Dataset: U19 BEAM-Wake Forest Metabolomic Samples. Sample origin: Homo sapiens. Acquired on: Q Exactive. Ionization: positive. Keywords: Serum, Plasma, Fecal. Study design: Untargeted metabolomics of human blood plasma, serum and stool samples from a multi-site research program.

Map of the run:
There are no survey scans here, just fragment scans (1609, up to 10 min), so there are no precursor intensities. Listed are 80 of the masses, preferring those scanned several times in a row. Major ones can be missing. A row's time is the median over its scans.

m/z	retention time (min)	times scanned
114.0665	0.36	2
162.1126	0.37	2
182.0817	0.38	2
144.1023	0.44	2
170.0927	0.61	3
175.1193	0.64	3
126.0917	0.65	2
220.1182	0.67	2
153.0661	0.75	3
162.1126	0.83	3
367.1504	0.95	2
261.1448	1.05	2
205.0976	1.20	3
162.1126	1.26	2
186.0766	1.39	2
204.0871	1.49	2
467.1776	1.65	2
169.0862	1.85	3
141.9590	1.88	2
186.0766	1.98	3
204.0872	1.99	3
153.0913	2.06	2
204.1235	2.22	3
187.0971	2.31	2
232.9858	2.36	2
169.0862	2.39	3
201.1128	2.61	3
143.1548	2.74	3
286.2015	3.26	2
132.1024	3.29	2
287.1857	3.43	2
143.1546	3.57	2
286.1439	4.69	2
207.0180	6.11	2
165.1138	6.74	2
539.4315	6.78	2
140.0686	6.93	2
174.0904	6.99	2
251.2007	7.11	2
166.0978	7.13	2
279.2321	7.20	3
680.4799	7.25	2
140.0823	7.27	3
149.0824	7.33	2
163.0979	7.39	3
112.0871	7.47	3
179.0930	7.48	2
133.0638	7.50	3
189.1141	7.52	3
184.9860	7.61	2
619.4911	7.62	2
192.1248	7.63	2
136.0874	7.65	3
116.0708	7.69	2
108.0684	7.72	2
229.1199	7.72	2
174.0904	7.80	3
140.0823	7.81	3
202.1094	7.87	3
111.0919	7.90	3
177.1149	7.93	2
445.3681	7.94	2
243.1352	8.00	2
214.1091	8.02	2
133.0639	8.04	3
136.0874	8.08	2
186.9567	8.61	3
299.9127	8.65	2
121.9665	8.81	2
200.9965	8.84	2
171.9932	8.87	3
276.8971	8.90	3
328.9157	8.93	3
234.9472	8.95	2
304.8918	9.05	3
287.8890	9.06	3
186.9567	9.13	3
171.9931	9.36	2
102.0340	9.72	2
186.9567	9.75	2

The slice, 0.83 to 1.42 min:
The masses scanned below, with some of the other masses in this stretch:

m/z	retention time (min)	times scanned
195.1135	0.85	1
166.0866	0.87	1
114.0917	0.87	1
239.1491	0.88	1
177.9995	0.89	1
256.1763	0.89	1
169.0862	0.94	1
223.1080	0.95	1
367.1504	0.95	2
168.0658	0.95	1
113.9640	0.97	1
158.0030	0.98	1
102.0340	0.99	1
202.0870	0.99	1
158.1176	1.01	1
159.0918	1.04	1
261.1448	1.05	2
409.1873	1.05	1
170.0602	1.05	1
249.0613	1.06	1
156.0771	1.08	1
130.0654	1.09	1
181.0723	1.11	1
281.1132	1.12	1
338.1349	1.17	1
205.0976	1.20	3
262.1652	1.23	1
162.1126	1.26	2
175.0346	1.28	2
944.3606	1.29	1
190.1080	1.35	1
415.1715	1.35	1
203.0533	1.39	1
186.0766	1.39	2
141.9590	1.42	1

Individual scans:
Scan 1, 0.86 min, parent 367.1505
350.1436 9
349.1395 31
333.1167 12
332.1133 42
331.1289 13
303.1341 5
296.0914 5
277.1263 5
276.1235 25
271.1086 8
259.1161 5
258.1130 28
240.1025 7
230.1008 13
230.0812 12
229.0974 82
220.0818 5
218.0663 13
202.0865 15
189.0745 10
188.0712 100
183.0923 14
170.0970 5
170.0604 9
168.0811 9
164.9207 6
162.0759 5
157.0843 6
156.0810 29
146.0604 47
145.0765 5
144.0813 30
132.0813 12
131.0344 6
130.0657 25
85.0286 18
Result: [M+H]+ of C17H22N2O7. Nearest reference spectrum 1-beta-D-Glucopyranosyl-L-tryptophan, OC1C(O)C(O)C(CO)OC1n1cc(CC(N)C(=O)O)c2ccccc21; the fit is partial, so an isomer is as likely.
Peak formulas, by exact mass:
m/z 332.1133 C17H18NO6+ (H2O + NH3 lost)
m/z 303.1341 C16H19N2O4+ (CH2O2 + H2O lost)
m/z 276.1235 C15H18NO4+ (C2H5NO3 lost)
m/z 258.1130 C15H16NO3+
m/z 240.1025 C15H14NO2+
m/z 230.0812 C13H12NO3+
m/z 229.0974 C13H13N2O2+
m/z 220.0818 C8H14NO6+
m/z 218.0663 C8H12NO6+
m/z 202.0865 C12H12NO2+
m/z 188.0712 C11H10NO2+
m/z 183.0923 C12H11N2+
m/z 170.0970 C12H12N+
m/z 170.0604 C11H8NO+
m/z 168.0811 C12H10N+
m/z 156.0810 C11H10N+
m/z 146.0604 C9H8NO+
m/z 144.0813 C10H10N+
m/z 132.0813 C9H10N+
m/z 130.0657 C9H8N+
m/z 85.0286 C4H5O2+

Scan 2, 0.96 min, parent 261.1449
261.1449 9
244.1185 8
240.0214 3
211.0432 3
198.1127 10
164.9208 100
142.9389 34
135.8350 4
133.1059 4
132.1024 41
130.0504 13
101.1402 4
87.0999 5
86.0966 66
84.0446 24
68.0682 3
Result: Ion C11H21N2O5+, likely [M+H]+ of C11H20N2O5; structure open. A better scan would help confirm this.
Peak formulas, by exact mass:
m/z 261.1449 C11H21N2O5+ (precursor)
m/z 244.1185 C11H18NO5+ (NH3 lost)
m/z 198.1127 C10H16NO3+ (CH5NO2 lost)
m/z 132.1024 C6H14NO2+
m/z 130.0504 C5H8NO3+
m/z 86.0966 C5H12N+
m/z 84.0446 C4H6NO+

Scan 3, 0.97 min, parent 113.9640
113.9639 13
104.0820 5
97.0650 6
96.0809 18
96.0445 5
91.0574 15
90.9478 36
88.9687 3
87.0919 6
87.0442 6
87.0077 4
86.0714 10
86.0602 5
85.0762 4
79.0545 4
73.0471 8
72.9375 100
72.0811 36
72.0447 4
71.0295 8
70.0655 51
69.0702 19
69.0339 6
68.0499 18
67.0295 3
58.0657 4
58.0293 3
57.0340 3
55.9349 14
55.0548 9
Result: Likely iron adduct ion: FeC2H4NO+.

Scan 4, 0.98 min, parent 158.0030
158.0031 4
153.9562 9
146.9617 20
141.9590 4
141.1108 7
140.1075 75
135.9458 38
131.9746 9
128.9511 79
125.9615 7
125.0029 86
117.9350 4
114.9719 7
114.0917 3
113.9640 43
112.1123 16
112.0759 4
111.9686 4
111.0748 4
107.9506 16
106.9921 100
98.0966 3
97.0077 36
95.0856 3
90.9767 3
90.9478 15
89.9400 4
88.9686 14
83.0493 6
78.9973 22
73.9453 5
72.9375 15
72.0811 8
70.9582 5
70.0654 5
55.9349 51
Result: Likely iron adduct ion: FeC5H10O2+. A better scan would help confirm this.

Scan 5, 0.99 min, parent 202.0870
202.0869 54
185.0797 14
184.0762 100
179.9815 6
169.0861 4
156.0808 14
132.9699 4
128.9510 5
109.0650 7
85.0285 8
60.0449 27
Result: Neutral losses: H2O to 184.0762, CH2O2 to 156.0808. Tentative formulas, best first: C12H12NO2+ 0.93. Top candidate: [M+H]+ of C12H11NO2. If C12H12NO2+: assigned product ions: 184.0762 C12H10NO+, 156.0808 C11H10N+, 109.0650 C7H9O+, 85.0285 C4H5O2+, 60.0449 C2H6NO+.

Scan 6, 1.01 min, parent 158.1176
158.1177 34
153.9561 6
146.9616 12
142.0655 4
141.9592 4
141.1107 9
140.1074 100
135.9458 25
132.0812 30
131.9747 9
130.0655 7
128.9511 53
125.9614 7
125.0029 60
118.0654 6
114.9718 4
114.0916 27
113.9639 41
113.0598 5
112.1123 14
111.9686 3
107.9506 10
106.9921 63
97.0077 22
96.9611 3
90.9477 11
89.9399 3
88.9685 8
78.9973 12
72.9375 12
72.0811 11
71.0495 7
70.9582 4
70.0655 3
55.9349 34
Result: The ion is C8H16NO2+. Some main peaks are unassigned, so the spectrum may be mixed.

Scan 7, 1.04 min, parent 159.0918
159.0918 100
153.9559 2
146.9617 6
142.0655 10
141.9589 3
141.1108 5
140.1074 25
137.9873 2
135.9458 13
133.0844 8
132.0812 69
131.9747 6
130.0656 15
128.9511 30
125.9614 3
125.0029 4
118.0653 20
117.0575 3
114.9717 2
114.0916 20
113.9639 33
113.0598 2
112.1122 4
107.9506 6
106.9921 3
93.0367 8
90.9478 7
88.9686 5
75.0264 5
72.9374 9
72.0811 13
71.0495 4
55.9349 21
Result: The ion is C10H11N2+.

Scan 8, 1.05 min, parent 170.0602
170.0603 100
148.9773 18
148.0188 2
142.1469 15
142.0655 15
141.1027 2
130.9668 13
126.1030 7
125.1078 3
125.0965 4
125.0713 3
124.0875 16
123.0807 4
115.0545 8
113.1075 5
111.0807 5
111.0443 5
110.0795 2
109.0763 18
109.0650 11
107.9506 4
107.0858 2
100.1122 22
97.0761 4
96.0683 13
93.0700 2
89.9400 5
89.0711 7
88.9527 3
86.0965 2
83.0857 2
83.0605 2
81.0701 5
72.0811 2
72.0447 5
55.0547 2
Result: The ion is C11H8NO+. A better scan would help confirm this.

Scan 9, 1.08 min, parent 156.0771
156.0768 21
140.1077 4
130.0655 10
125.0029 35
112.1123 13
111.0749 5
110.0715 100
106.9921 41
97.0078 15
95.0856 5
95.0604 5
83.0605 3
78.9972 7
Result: [M+H]+ of C6H9N3O2, probably histidine, NC(Cc1c[nH]cn1)C(=O)O.

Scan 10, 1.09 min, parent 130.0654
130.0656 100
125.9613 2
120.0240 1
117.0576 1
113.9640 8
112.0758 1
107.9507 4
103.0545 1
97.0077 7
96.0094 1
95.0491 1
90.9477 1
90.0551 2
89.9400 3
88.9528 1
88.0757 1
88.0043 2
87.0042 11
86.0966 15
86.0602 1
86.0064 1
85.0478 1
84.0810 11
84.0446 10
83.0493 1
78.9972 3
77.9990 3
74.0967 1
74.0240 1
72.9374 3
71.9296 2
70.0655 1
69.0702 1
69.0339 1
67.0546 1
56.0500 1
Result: Ion formula probably C9H8N+. Another ion of the same compound would help confirm this.

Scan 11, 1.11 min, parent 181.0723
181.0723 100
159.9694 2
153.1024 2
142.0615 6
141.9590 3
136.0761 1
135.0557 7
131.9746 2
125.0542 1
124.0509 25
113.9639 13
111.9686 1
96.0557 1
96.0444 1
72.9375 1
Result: [M+H]+ of C7H8N4O2, probably Theophylline, Cn1c(=O)c2[nH]cnc2n(C)c1=O. Class: Imidazopyrimidines.
Candidates for C7H8N4O2 [M+H]+, with the chance of each:
0.82 Theophylline, Cn1c(=O)c2[nH]cnc2n(C)c1=O
0.07 Paraxanthine, Cn1c(O)nc2ncn(C)c2c1=O
0.11 other
Peak formulas, by exact mass:
m/z 181.0723 C7H9N4O2+ (precursor)
m/z 142.0615 C5H8N3O2+ (C2HN lost)
m/z 124.0509 C5H6N3O+ (C2H3NO lost)
m/z 96.0557 C4H6N3+ (C3H3NO2 lost)

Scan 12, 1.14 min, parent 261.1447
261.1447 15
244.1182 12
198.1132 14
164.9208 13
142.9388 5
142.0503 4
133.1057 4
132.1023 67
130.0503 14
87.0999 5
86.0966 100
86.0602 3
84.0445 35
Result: C11H20N2O5, seen as [M+H]+. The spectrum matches gamma-Glutamylleucine, CC(C)CC(N=C(O)CCC(N)C(=O)O)C(=O)O (MSI level 2). Regioisomers cannot be ruled out by MS2.
Peak formulas, by exact mass:
m/z 261.1447 C11H21N2O5+ (precursor)
m/z 244.1182 C11H18NO5+ (NH3 lost)
m/z 198.1132 C10H16NO3+ (CH5NO2 lost)
m/z 142.0503 C6H8NO3+
m/z 132.1023 C6H14NO2+
m/z 130.0503 C5H8NO3+
m/z 86.0966 C5H12N+
m/z 86.0602 C4H8NO+
m/z 84.0445 C4H6NO+

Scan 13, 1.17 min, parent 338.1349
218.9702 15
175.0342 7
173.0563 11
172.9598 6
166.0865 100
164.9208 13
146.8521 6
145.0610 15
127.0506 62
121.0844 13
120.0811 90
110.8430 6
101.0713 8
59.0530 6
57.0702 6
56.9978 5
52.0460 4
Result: [M+H]+ of C15H19N3O6; a weak lead is Gly-Asp-Phe, NCC(=O)NC(CC(=O)O)C(=O)NC(Cc1ccccc1)C(=O)O or something close to it.
Peak formulas, by exact mass:
m/z 173.0563 C6H9N2O4+
m/z 166.0865 C9H12NO2+
m/z 145.0610 C5H9N2O3+
m/z 127.0506 C5H7N2O2+
m/z 120.0811 C8H10N+
m/z 101.0713 C4H9N2O+
m/z 57.0702 C4H9+
m/z 56.9978 C2HO2+

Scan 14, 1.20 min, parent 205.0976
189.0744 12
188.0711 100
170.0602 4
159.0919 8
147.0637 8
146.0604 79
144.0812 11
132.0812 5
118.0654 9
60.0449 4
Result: [M+H]+ of Tryptophan (C11H12N2O2); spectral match. c12ccccc1[nH]cc2CC(N)C(=O)O Alternative with the same formula: O=C(O)CNCc1c[nH]c2ccccc12.
Peak formulas, by exact mass:
m/z 188.0711 C11H10NO2+ (NH3 lost)
m/z 170.0602 C11H8NO+ (H2O + NH3 lost)
m/z 159.0919 C10H11N2+ (CH2O2 lost)
m/z 146.0604 C9H8NO+ (C2H5NO lost)
m/z 144.0812 C10H10N+ (CH3NO2 lost)
m/z 132.0812 C9H10N+ (C2H3NO2 lost)
m/z 118.0654 C8H8N+ (C3H5NO2 lost)

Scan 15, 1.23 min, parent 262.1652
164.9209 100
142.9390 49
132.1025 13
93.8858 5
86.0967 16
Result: The ion is C12H24NO5+. A better scan would help confirm this. Some main peaks are unassigned, so the spectrum may be mixed.

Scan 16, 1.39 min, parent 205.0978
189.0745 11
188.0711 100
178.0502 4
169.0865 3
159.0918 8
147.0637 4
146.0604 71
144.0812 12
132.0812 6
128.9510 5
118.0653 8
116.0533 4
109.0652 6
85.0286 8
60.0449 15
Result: Tryptophan, C11H12N2O2, [M+H]+, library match (level 2). SMILES NC(Cc1c[nH]c2ccccc12)C(=O)O Ambiguous: O=C(O)CNCc1c[nH]c2ccccc12 fits too.
Peak formulas, by exact mass:
m/z 188.0711 C11H10NO2+ (NH3 lost)
m/z 159.0918 C10H11N2+ (CH2O2 lost)
m/z 146.0604 C9H8NO+ (C2H5NO lost)
m/z 144.0812 C10H10N+ (CH3NO2 lost)
m/z 132.0812 C9H10N+ (C2H3NO2 lost)
m/z 118.0653 C8H8N+ (C3H5NO2 lost)

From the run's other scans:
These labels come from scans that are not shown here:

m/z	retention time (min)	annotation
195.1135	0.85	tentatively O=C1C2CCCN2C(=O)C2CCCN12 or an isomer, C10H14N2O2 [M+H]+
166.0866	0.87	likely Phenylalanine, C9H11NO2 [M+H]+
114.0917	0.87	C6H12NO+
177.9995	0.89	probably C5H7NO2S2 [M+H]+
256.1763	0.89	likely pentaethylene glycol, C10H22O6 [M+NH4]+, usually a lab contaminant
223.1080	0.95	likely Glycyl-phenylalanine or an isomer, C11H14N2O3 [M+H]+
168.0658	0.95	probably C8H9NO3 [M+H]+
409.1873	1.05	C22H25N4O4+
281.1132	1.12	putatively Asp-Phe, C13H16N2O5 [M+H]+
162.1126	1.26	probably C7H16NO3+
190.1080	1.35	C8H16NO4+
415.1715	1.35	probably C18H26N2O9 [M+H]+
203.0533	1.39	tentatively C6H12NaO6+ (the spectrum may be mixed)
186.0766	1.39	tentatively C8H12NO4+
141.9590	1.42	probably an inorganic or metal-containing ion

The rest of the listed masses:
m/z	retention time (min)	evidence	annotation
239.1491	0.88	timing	probably [M+H]+ of the molecule that gives 256.1763 (likely pentaethylene glycol), usually a lab contaminant
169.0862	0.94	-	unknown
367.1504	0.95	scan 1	tentatively 1-beta-D-Glucopyranosyl-L-tryptophan or an isomer, C17H22N2O7 [M+H]+
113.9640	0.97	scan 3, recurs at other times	probably an iron adduct ion (perhaps background, or a peak's tail)
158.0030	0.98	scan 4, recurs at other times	probably an iron adduct ion (perhaps background, or a peak's tail)
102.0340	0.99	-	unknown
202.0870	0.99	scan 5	unknown
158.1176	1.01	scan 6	probably C8H16NO2+ (the spectrum may be mixed)
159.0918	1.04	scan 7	probably C10H11N2+
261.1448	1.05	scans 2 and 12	putatively gamma-Glutamylleucine or an isomer, C11H20N2O5 [M+H]+
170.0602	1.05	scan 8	probably C11H8NO+
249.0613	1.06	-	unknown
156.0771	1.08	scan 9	likely histidine, C6H9N3O2 [M+H]+
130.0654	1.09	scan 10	tentatively C9H8N+
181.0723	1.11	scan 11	likely Theophylline, C7H8N4O2 [M+H]+
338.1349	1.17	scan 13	tentatively Gly-Asp-Phe or an isomer, C15H19N3O6 [M+H]+
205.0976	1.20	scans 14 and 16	putatively Tryptophan or an isomer, C11H12N2O2 [M+H]+
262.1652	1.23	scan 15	probably C12H24NO5+ (the spectrum may be mixed)
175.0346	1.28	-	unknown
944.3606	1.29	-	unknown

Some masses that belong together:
- At 0.89 min, 2 masses probably come from one molecule, likely pentaethylene glycol (C10H22O6), usually a lab contaminant: 256.1763 [M+NH4]+ and 239.1491 [M+H]+.